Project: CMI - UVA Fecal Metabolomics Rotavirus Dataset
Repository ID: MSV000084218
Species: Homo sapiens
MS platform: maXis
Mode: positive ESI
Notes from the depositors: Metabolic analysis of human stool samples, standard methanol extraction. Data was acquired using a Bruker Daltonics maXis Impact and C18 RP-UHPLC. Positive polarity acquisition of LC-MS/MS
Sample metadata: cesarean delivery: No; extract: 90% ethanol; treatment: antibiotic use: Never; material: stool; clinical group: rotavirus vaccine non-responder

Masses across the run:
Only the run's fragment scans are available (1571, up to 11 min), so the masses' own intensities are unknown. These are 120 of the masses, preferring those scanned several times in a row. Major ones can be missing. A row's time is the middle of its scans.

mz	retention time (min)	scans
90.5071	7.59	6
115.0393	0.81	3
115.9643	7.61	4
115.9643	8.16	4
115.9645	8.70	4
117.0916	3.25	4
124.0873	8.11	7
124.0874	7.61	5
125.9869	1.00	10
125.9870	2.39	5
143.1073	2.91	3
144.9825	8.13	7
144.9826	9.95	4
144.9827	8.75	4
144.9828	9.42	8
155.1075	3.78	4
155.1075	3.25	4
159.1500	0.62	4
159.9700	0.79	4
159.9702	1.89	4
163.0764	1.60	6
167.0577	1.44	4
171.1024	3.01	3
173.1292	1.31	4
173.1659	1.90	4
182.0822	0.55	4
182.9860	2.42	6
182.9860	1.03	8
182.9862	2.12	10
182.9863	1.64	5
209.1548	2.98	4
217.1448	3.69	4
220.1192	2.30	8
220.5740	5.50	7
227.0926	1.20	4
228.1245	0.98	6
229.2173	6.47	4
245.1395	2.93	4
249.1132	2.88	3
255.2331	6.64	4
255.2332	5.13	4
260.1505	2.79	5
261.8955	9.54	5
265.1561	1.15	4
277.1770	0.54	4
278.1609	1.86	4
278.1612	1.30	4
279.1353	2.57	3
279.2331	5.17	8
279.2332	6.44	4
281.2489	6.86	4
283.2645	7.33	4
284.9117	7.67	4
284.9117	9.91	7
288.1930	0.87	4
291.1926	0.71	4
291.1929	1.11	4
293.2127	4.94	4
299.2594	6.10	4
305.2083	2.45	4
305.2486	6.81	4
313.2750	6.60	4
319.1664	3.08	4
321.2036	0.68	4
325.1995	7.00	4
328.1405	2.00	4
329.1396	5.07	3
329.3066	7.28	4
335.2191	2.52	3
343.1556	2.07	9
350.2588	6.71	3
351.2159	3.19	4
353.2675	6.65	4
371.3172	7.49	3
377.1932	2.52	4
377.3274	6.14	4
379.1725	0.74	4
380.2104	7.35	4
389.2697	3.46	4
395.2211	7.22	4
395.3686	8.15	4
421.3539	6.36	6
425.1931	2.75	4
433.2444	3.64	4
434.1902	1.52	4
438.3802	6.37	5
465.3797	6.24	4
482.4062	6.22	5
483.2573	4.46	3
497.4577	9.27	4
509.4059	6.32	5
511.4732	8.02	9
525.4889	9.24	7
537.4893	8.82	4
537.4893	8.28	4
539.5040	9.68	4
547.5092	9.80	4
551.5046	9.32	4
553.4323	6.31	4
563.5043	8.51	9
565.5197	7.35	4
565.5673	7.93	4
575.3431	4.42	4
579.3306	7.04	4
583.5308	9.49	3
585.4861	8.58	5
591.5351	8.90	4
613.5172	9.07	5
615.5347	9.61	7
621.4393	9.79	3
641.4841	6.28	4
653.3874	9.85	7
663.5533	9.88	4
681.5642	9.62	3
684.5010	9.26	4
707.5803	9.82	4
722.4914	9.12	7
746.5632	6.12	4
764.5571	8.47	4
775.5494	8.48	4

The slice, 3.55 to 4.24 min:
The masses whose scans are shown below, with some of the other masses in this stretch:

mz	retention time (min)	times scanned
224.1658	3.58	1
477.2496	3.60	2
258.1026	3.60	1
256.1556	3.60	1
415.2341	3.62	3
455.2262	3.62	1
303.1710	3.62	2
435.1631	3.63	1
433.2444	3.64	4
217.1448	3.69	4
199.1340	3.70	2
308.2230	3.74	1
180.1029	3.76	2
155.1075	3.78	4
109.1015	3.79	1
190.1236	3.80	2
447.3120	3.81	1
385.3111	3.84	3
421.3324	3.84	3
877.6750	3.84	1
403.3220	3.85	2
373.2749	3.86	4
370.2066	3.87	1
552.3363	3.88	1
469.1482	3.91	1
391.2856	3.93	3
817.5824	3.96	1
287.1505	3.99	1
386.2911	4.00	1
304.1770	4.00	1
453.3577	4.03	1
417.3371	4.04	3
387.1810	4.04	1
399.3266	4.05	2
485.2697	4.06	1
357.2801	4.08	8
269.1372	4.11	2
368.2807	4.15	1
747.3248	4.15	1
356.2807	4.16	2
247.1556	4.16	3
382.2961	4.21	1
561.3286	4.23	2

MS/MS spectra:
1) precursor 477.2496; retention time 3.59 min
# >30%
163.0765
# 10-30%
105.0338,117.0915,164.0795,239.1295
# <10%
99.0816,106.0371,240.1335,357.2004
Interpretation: The ion is C26H37O8+. Confidence 0.99.
Annotated peaks: m/z 105.0338 C7H5O+; m/z 117.0915 C6H13O2+; m/z 163.0765 C10H11O2+; m/z 239.1295 C13H19O4+

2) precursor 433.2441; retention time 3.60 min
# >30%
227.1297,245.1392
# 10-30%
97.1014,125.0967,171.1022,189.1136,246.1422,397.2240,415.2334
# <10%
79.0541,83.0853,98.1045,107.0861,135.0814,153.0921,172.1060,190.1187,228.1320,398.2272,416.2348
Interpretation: Ion formula probably C21H37O9+.
Annotated peaks: m/z 83.0853 C6H11+; m/z 97.1014 C7H13+; m/z 107.0861 C8H11+; m/z 125.0967 C8H13O+; m/z 171.1022 C9H15O3+; m/z 189.1136 C9H17O4+; m/z 227.1297 C12H19O4+; m/z 245.1392 C12H21O5+ loss of C9H16O4; m/z 397.2240 C21H33O7+ loss of 2 H2O; m/z 415.2334 C21H35O8+ loss of H2O

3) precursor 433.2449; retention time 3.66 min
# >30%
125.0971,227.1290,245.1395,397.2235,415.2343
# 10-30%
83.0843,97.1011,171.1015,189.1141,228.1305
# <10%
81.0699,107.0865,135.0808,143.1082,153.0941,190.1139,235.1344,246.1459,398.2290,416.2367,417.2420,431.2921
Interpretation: Ion formula probably C21H37O9+.
Annotated peaks: m/z 97.1011 C7H13+; m/z 107.0865 C8H11+; m/z 125.0971 C8H13O+; m/z 189.1141 C9H17O4+; m/z 227.1290 C12H19O4+; m/z 235.1344 C14H19O3+; m/z 245.1395 C12H21O5+ loss of C9H16O4; m/z 397.2235 C21H33O7+ loss of 2 H2O; m/z 415.2343 C21H35O8+ loss of H2O

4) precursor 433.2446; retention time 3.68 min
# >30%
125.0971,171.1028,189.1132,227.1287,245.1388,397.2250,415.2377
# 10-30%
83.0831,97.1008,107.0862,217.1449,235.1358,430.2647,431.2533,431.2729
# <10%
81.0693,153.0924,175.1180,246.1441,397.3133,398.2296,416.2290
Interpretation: Ion formula probably C21H37O9+.
Annotated peaks: m/z 97.1008 C7H13+; m/z 107.0862 C8H11+; m/z 125.0971 C8H13O+; m/z 153.0924 C9H13O2+; m/z 171.1028 C9H15O3+; m/z 189.1132 C9H17O4+; m/z 217.1449 C11H21O4+; m/z 227.1287 C12H19O4+; m/z 245.1388 C12H21O5+ loss of C9H16O4; m/z 397.2250 C21H33O7+ loss of 2 H2O

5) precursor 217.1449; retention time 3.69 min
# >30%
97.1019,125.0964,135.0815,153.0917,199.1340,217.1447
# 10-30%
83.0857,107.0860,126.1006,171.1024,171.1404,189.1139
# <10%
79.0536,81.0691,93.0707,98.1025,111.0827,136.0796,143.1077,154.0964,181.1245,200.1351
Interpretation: The ion is C11H21O4+. Confidence 1.00.
Annotated peaks: m/z 83.0857 C6H11+ loss of C5H10O4; m/z 93.0707 C7H9+; m/z 97.1019 C7H13+ loss of C4H8O4; m/z 107.0860 C8H11+; m/z 125.0964 C8H13O+ loss of C3H8O3; m/z 135.0815 C9H11O+; m/z 143.1077 C8H15O2+ loss of C3H6O2; m/z 153.0917 C9H13O2+; m/z 171.1024 C9H15O3+ loss of C2H6O; m/z 189.1139 C9H17O4+ loss of C2H4; m/z 199.1340 C11H19O3+ loss of H2O; m/z 217.1447 C11H21O4+ (precursor)

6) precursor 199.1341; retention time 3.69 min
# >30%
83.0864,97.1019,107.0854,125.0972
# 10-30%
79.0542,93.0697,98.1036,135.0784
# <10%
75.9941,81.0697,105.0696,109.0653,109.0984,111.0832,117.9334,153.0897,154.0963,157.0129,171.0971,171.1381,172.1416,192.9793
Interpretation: The ion is C11H19O3+. Confidence 1.00.
Annotated peaks: m/z 79.0542 C6H7+ loss of C5H12O3; m/z 81.0697 C6H9+ loss of C5H10O3; m/z 83.0864 C6H11+ loss of C5H8O3; m/z 93.0697 C7H9+ loss of C4H10O3; m/z 97.1019 C7H13+ loss of C4H6O3; m/z 105.0696 C8H9+; m/z 107.0854 C8H11+ loss of C3H8O3; m/z 109.0653 C7H9O+ loss of C4H10O2; m/z 125.0972 C8H13O+ loss of C3H6O2; m/z 171.1381 C10H19O2+ loss of CO
Ranked candidates for C11H20O4 [M+H-H2O]+: 30% azelaic acid monoethyl ester, CCOC(=O)CCCCCCCC(=O)O; 70% none of these

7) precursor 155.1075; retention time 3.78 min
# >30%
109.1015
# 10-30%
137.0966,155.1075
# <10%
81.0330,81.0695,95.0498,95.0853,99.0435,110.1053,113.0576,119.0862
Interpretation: The ion is C9H15O2+. Confidence 1.00.
Annotated peaks: m/z 95.0498 C6H7O+ loss of C3H8O; m/z 95.0853 C7H11+ loss of C2H4O2; m/z 109.1015 C8H13+ loss of CH2O2; m/z 137.0966 C9H13O+ loss of H2O; m/z 155.1075 C9H15O2+ (precursor)

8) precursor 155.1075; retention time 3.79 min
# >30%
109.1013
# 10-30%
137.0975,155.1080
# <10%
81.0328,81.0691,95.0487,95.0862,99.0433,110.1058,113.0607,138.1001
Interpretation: Likely formula C9H14O2 ([M+H]+, ion C9H15O2+). Confidence 0.98.
Annotated peaks: m/z 95.0487 C6H7O+ loss of C3H8O; m/z 95.0862 C7H11+ loss of C2H4O2; m/z 109.1013 C8H13+ loss of CH2O2; m/z 137.0975 C9H13O+ loss of H2O; m/z 155.1080 C9H15O2+ (precursor)
Ranked candidates for C9H14O2 [M+H]+: 43% 2-nonen-4-olide, CCCCCC1C=CC(=O)O1; 5% 2-butan-2-yl-2,3-dihydropyran-6-one, CCC(C)C1CC=CC(=O)O1; 3% 2-butyl-3-methyl-2H-furan-5-one, CCCCC1OC(=O)C=C1C; 49% none of these

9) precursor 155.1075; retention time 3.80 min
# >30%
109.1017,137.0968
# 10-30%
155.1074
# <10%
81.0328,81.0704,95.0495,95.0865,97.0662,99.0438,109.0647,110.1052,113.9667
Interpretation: Likely formula C9H14O2 ([M+H]+, ion C9H15O2+). Confidence 0.98.
Annotated peaks: m/z 81.0704 C6H9+ loss of C3H6O2; m/z 95.0495 C6H7O+ loss of C3H8O; m/z 95.0865 C7H11+ loss of C2H4O2; m/z 99.0438 C5H7O2+ loss of C4H8; m/z 109.1017 C8H13+ loss of CH2O2; m/z 137.0968 C9H13O+ loss of H2O; m/z 155.1074 C9H15O2+ (precursor)
Ranked candidates for C9H14O2 [M+H]+: 43% 2-nonen-4-olide, CCCCCC1C=CC(=O)O1; 5% 2-butan-2-yl-2,3-dihydropyran-6-one, CCC(C)C1CC=CC(=O)O1; 3% 2-butyl-3-methyl-2H-furan-5-one, CCCCC1OC(=O)C=C1C; 49% none of these

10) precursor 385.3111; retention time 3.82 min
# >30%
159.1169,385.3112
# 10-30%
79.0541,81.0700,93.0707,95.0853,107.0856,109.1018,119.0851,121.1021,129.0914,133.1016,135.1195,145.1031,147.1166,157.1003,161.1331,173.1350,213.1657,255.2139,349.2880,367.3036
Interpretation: The ion is C26H41O2+. Confidence 1.00. Class: Steroids and steroid derivatives.
Annotated peaks: m/z 79.0541 C6H7+; m/z 81.0700 C6H9+; m/z 93.0707 C7H9+; m/z 95.0853 C7H11+; m/z 107.0856 C8H11+; m/z 109.1018 C8H13+; m/z 121.1021 C9H13+; m/z 129.0914 C7H13O2+; m/z 133.1016 C10H13+; m/z 159.1169 C12H15+; m/z 161.1331 C12H17+; m/z 213.1657 C16H21+ loss of C10H20O2; m/z 385.3112 C26H41O2+ (precursor)

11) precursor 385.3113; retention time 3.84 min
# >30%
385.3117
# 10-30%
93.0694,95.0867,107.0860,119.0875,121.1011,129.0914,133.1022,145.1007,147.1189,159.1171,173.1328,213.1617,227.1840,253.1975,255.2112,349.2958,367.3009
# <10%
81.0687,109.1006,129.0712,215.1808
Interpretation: The ion is C26H41O2+. Confidence 1.00.
Annotated peaks: m/z 95.0867 C7H11+; m/z 107.0860 C8H11+; m/z 121.1011 C9H13+; m/z 129.0712 C10H9+; m/z 129.0914 C7H13O2+; m/z 133.1022 C10H13+; m/z 159.1171 C12H15+; m/z 173.1328 C13H17+; m/z 215.1808 C16H23+ loss of C10H18O2; m/z 253.1975 C19H25+ loss of C7H16O2; m/z 255.2112 C19H27+ loss of C7H14O2; m/z 367.3009 C26H39O+ loss of H2O; m/z 385.3117 C26H41O2+ (precursor)

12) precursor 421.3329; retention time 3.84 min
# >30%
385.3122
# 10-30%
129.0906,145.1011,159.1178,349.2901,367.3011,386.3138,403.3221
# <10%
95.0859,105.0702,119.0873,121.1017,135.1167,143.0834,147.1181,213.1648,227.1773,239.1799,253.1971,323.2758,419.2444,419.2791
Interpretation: The ion is C26H45O4+. Confidence 1.00.
Annotated peaks: m/z 95.0859 C7H11+; m/z 105.0702 C8H9+; m/z 121.1017 C9H13+; m/z 135.1167 C10H15+; m/z 145.1011 C11H13+; m/z 147.1181 C11H15+; m/z 159.1178 C12H15+; m/z 213.1648 C16H21+; m/z 323.2758 C24H35+; m/z 349.2901 C26H37+; m/z 367.3011 C26H39O+ loss of 3 H2O; m/z 385.3122 C26H41O2+ loss of 2 H2O; m/z 403.3221 C26H43O3+ loss of H2O

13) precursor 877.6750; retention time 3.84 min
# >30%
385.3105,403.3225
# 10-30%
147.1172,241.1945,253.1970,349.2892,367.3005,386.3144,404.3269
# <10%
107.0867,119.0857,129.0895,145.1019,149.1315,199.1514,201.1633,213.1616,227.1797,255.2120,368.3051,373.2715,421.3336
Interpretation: The ion is C52H93O10+. Confidence 0.92.
Annotated peaks: m/z 107.0867 C8H11+; m/z 119.0857 C9H11+; m/z 145.1019 C11H13+; m/z 147.1172 C11H15+; m/z 227.1797 C17H23+; m/z 253.1970 C19H25+; m/z 255.2120 C19H27+; m/z 349.2892 C26H37+; m/z 367.3005 C26H39O+; m/z 385.3105 C26H41O2+; m/z 403.3225 C26H43O3+; m/z 421.3336 C26H45O4+
Ranked candidates for C26H46O5 [2M+H]+: 21% CC(O)C(O)CCC(C)C1CCC2C3C(O)CC4CC(O)CCC4(C)C3CC(O)C12C; 11% CC(CCC(O)CCO)C1CCC2C3C(O)CC4CC(O)CCC4(C)C3CC(O)C12C; 68% none of these

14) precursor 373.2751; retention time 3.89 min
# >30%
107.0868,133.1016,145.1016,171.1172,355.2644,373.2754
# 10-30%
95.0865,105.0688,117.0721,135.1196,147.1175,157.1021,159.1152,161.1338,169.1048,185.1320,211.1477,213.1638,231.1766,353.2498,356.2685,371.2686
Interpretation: The ion is C24H37O3+. Confidence 1.00.
Annotated peaks: m/z 95.0865 C7H11+; m/z 107.0868 C8H11+; m/z 133.1016 C10H13+; m/z 145.1016 C11H13+; m/z 147.1175 C11H15+; m/z 157.1021 C12H13+; m/z 161.1338 C12H17+; m/z 171.1172 C13H15+; m/z 213.1638 C16H21+ loss of C8H16O3; m/z 231.1766 C16H23O+ loss of C8H14O2; m/z 355.2644 C24H35O2+ loss of H2O

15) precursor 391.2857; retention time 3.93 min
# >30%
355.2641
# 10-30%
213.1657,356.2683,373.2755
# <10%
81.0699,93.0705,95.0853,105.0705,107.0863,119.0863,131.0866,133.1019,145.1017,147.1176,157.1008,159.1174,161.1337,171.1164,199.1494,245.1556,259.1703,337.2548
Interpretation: Neutral formula C24H40O5 ([M+H-H2O]+); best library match cholic acid, SMILES CC(CCC(=O)O)C1CCC2C3C(O)CC4CC(O)CCC4(C)C3CC(O)C12C. The isomer CC(CCC(=O)O)C1CCC2(O)C3C(O)CC4CC(O)CCC4(C)C3CCC12C fits about as well.
Annotated peaks: m/z 105.0705 C8H9+; m/z 107.0863 C8H11+; m/z 119.0863 C9H11+; m/z 131.0866 C10H11+; m/z 133.1019 C10H13+; m/z 145.1017 C11H13+; m/z 147.1176 C11H15+; m/z 159.1174 C12H15+; m/z 161.1337 C12H17+; m/z 199.1494 C15H19+ loss of C9H20O4; m/z 213.1657 C16H21+ loss of C8H18O4; m/z 245.1556 C16H21O2+ loss of C8H18O2; m/z 259.1703 C17H23O2+ loss of C7H16O2; m/z 337.2548 C24H33O+ loss of 3 H2O; m/z 355.2641 C24H35O2+ loss of 2 H2O; m/z 373.2755 C24H37O3+ loss of H2O

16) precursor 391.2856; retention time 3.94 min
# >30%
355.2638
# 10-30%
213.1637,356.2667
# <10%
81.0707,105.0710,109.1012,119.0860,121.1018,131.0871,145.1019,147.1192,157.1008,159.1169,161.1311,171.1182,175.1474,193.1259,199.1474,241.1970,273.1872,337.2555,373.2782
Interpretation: Putatively cholic acid (C24H40O5, [M+H-H2O]+): CC(CCC(=O)O)C1CCC2C3C(O)CC4CC(O)CCC4(C)C3CC(O)C12C Ambiguous: 1beta,3alpha,7alpha-Trihydroxy-5beta-cholan-24-oic Acid (CC(CCC(=O)O)C1CCC2C3C(O)CC4CC(O)CC(O)C4(C)C3CCC12C) fits too.
Annotated peaks: m/z 105.0710 C8H9+; m/z 109.1012 C8H13+; m/z 119.0860 C9H11+; m/z 121.1018 C9H13+; m/z 131.0871 C10H11+; m/z 145.1019 C11H13+; m/z 159.1169 C12H15+; m/z 171.1182 C13H15+; m/z 241.1970 C18H25+ loss of C6H14O4; m/z 337.2555 C24H33O+ loss of 3 H2O; m/z 355.2638 C24H35O2+ loss of 2 H2O

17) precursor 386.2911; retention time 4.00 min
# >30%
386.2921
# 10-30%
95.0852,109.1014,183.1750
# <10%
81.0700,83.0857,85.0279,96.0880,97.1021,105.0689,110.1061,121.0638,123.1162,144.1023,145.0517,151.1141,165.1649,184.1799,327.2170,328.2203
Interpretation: The ion is C21H40NO5+. Confidence 1.00.
Annotated peaks: m/z 81.0700 C6H9+; m/z 83.0857 C6H11+; m/z 85.0279 C4H5O2+; m/z 95.0852 C7H11+; m/z 97.1021 C7H13+; m/z 109.1014 C8H13+; m/z 144.1023 C7H14NO2+; m/z 165.1649 C12H21+; m/z 183.1750 C12H23O+; m/z 327.2170 C18H31O5+ loss of C3H9N; m/z 386.2921 C21H40NO5+ (precursor)

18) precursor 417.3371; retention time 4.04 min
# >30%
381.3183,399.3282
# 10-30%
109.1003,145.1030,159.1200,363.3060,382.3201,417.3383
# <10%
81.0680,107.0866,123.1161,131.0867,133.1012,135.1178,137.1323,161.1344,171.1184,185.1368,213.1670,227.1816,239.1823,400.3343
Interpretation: The ion is C27H45O3+. Confidence 1.00.
Annotated peaks: m/z 107.0866 C8H11+; m/z 131.0867 C10H11+; m/z 133.1012 C10H13+; m/z 135.1178 C10H15+; m/z 137.1323 C10H17+; m/z 171.1184 C13H15+; m/z 227.1816 C17H23+ loss of C10H22O3; m/z 363.3060 C27H39+ loss of 3 H2O; m/z 381.3183 C27H41O+ loss of 2 H2O; m/z 399.3282 C27H43O2+ loss of H2O; m/z 417.3383 C27H45O3+ (precursor)

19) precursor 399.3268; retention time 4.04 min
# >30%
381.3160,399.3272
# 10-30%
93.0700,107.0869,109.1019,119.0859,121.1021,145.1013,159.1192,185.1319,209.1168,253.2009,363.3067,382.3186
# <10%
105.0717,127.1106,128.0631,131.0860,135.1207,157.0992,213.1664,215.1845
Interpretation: The ion is C27H43O2+. Confidence 1.00.
Annotated peaks: m/z 93.0700 C7H9+; m/z 107.0869 C8H11+; m/z 109.1019 C8H13+; m/z 119.0859 C9H11+; m/z 121.1021 C9H13+; m/z 131.0860 C10H11+; m/z 145.1013 C11H13+; m/z 363.3067 C27H39+ loss of 2 H2O; m/z 381.3160 C27H41O+ loss of H2O; m/z 399.3272 C27H43O2+ (precursor)

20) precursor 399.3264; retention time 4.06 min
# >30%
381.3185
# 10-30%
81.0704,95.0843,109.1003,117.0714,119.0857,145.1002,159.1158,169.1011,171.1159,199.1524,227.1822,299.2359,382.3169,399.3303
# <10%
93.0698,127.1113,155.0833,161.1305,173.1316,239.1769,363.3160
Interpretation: The ion is C27H43O2+. Confidence 0.99.
Annotated peaks: m/z 81.0704 C6H9+; m/z 93.0698 C7H9+; m/z 117.0714 C9H9+; m/z 119.0857 C9H11+; m/z 169.1011 C13H13+; m/z 381.3185 C27H41O+ loss of H2O; m/z 399.3303 C27H43O2+ (precursor)
Ranked candidates: 25% Secalciferol, C=C1CCC(O)CC1=CC=C1CCCC2(C)C1CCC2C(C)CCC(O)C(C)(C)O as [M+H-H2O]+; 7% CC(C)=CCCC(C)C1CC(=O)C2=C3CCC4CC(O)CCC4(C)C3CCC21C as [M+H]+; 7% C=C1CCC(O)CC1=CC=C1CCCC2(C)C1CCC2C(C)CCCC(C)(O)CO as [M+H-H2O]+; 61% none of these

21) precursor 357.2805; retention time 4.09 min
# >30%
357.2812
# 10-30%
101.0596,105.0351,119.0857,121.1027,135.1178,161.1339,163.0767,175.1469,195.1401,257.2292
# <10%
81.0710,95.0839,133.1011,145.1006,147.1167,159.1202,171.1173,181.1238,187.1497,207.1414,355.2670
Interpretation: The ion is C24H37O2+. Confidence 0.99.
Annotated peaks: m/z 81.0710 C6H9+; m/z 101.0596 C5H9O2+; m/z 105.0351 C7H5O+; m/z 119.0857 C9H11+; m/z 121.1027 C9H13+; m/z 133.1011 C10H13+; m/z 135.1178 C10H15+; m/z 147.1167 C11H15+; m/z 161.1339 C12H17+ loss of C12H20O2; m/z 163.0767 C10H11O2+ loss of C14H26; m/z 171.1173 C13H15+ loss of C11H22O2; m/z 181.1238 C11H17O2+ loss of C13H20; m/z 187.1497 C14H19+ loss of C10H18O2; m/z 257.2292 C19H29+ loss of C5H8O2; m/z 357.2812 C24H37O2+ (precursor)

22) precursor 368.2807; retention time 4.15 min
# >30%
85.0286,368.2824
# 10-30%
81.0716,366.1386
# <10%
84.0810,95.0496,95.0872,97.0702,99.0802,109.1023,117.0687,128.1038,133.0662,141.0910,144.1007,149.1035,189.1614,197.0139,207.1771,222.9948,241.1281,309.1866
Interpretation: The ion is C21H38NO4+. Confidence 0.93.
Annotated peaks: m/z 84.0810 C5H10N+; m/z 85.0286 C4H5O2+; m/z 95.0496 C6H7O+; m/z 99.0802 C6H11O+; m/z 109.1023 C8H13+; m/z 133.0662 C9H9O+; m/z 141.0910 C8H13O2+; m/z 368.2824 C21H38NO4+ (precursor)

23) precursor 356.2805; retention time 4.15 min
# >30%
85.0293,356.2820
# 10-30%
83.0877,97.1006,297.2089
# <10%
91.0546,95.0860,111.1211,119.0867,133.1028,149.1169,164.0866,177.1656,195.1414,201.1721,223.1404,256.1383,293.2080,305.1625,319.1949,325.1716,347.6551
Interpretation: The ion is C20H38NO4+. Confidence 0.91.
Annotated peaks: m/z 85.0293 C4H5O2+; m/z 91.0546 C7H7+; m/z 95.0860 C7H11+; m/z 119.0867 C9H11+; m/z 133.1028 C10H13+; m/z 177.1656 C13H21+ loss of C7H17NO4; m/z 297.2089 C17H29O4+ loss of C3H9N; m/z 356.2820 C20H38NO4+ (precursor)

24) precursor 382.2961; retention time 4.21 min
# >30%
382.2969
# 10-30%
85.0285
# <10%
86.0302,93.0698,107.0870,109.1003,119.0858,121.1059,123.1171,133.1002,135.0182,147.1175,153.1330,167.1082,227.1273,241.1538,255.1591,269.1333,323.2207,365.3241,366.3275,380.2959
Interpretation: The ion is C22H40NO4+. Confidence 0.93.
Annotated peaks: m/z 85.0285 C4H5O2+; m/z 93.0698 C7H9+; m/z 107.0870 C8H11+; m/z 119.0858 C9H11+; m/z 123.1171 C9H15+; m/z 147.1175 C11H15+; m/z 167.1082 C10H15O2+; m/z 255.1591 C14H23O4+ loss of C8H17N; m/z 382.2969 C22H40NO4+ (precursor)

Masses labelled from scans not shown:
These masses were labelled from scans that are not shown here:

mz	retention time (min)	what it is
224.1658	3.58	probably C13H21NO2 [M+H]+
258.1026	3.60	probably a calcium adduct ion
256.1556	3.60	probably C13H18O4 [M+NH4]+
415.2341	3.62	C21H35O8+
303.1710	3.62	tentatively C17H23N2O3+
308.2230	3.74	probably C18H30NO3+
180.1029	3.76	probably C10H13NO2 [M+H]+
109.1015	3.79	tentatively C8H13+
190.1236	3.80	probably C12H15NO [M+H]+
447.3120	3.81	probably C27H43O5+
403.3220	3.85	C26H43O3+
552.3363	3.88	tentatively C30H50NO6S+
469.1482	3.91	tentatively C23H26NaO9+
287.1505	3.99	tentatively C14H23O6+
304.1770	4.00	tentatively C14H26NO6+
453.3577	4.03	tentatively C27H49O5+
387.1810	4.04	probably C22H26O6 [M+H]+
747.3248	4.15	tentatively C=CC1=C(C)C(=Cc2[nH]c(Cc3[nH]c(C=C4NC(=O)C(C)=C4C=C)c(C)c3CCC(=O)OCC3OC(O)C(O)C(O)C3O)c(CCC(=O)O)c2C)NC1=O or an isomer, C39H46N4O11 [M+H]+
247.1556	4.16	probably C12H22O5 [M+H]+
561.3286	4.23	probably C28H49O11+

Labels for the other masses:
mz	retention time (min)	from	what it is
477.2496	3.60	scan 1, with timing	probably [2M+H]+ of the molecule that gives 256.1556 (C13H18O4)
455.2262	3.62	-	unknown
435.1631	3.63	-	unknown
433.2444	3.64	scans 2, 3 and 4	tentatively C21H37O9+
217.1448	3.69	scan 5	C11H21O4+
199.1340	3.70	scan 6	C11H19O3+
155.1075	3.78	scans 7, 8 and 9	probably C9H14O2 [M+H]+
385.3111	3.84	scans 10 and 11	C26H41O2+
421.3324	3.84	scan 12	C26H45O4+
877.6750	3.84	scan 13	C52H93O10+
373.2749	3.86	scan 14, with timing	probably [M+H-2H2O]+ of the molecule that gives 391.2856 (putatively cholic acid or an isomer)
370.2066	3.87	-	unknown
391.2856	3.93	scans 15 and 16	putatively cholic acid or an isomer, C24H40O5 [M+H-H2O]+
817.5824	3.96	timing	probably [2M+H]+ of the molecule that gives 391.2856 (putatively cholic acid or an isomer)
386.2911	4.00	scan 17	C21H40NO5+
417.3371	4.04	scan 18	C27H45O3+
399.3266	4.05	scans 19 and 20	C27H43O2+
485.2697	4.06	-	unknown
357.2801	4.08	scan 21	C24H37O2+
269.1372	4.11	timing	probably [M+Na]+ of the molecule that gives 247.1556 (C12H22O5)
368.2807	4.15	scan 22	C21H38NO4+
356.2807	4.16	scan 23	C20H38NO4+
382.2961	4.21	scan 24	C22H40NO4+

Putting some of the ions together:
- At 3.60 min, 2 masses probably come from one molecule, C13H18O4: 256.1556 [M+NH4]+ and 477.2496 [2M+H]+.
- At 3.93 min, 3 masses probably come from one molecule, putatively cholic acid or an isomer (C24H40O5): 391.2856 [M+H-H2O]+, 373.2749 [M+H-2H2O]+ and 817.5824 [2M+H]+.
- At 4.16 min, 2 masses probably come from one molecule, C12H22O5: 247.1556 [M+H]+ and 269.1372 [M+Na]+.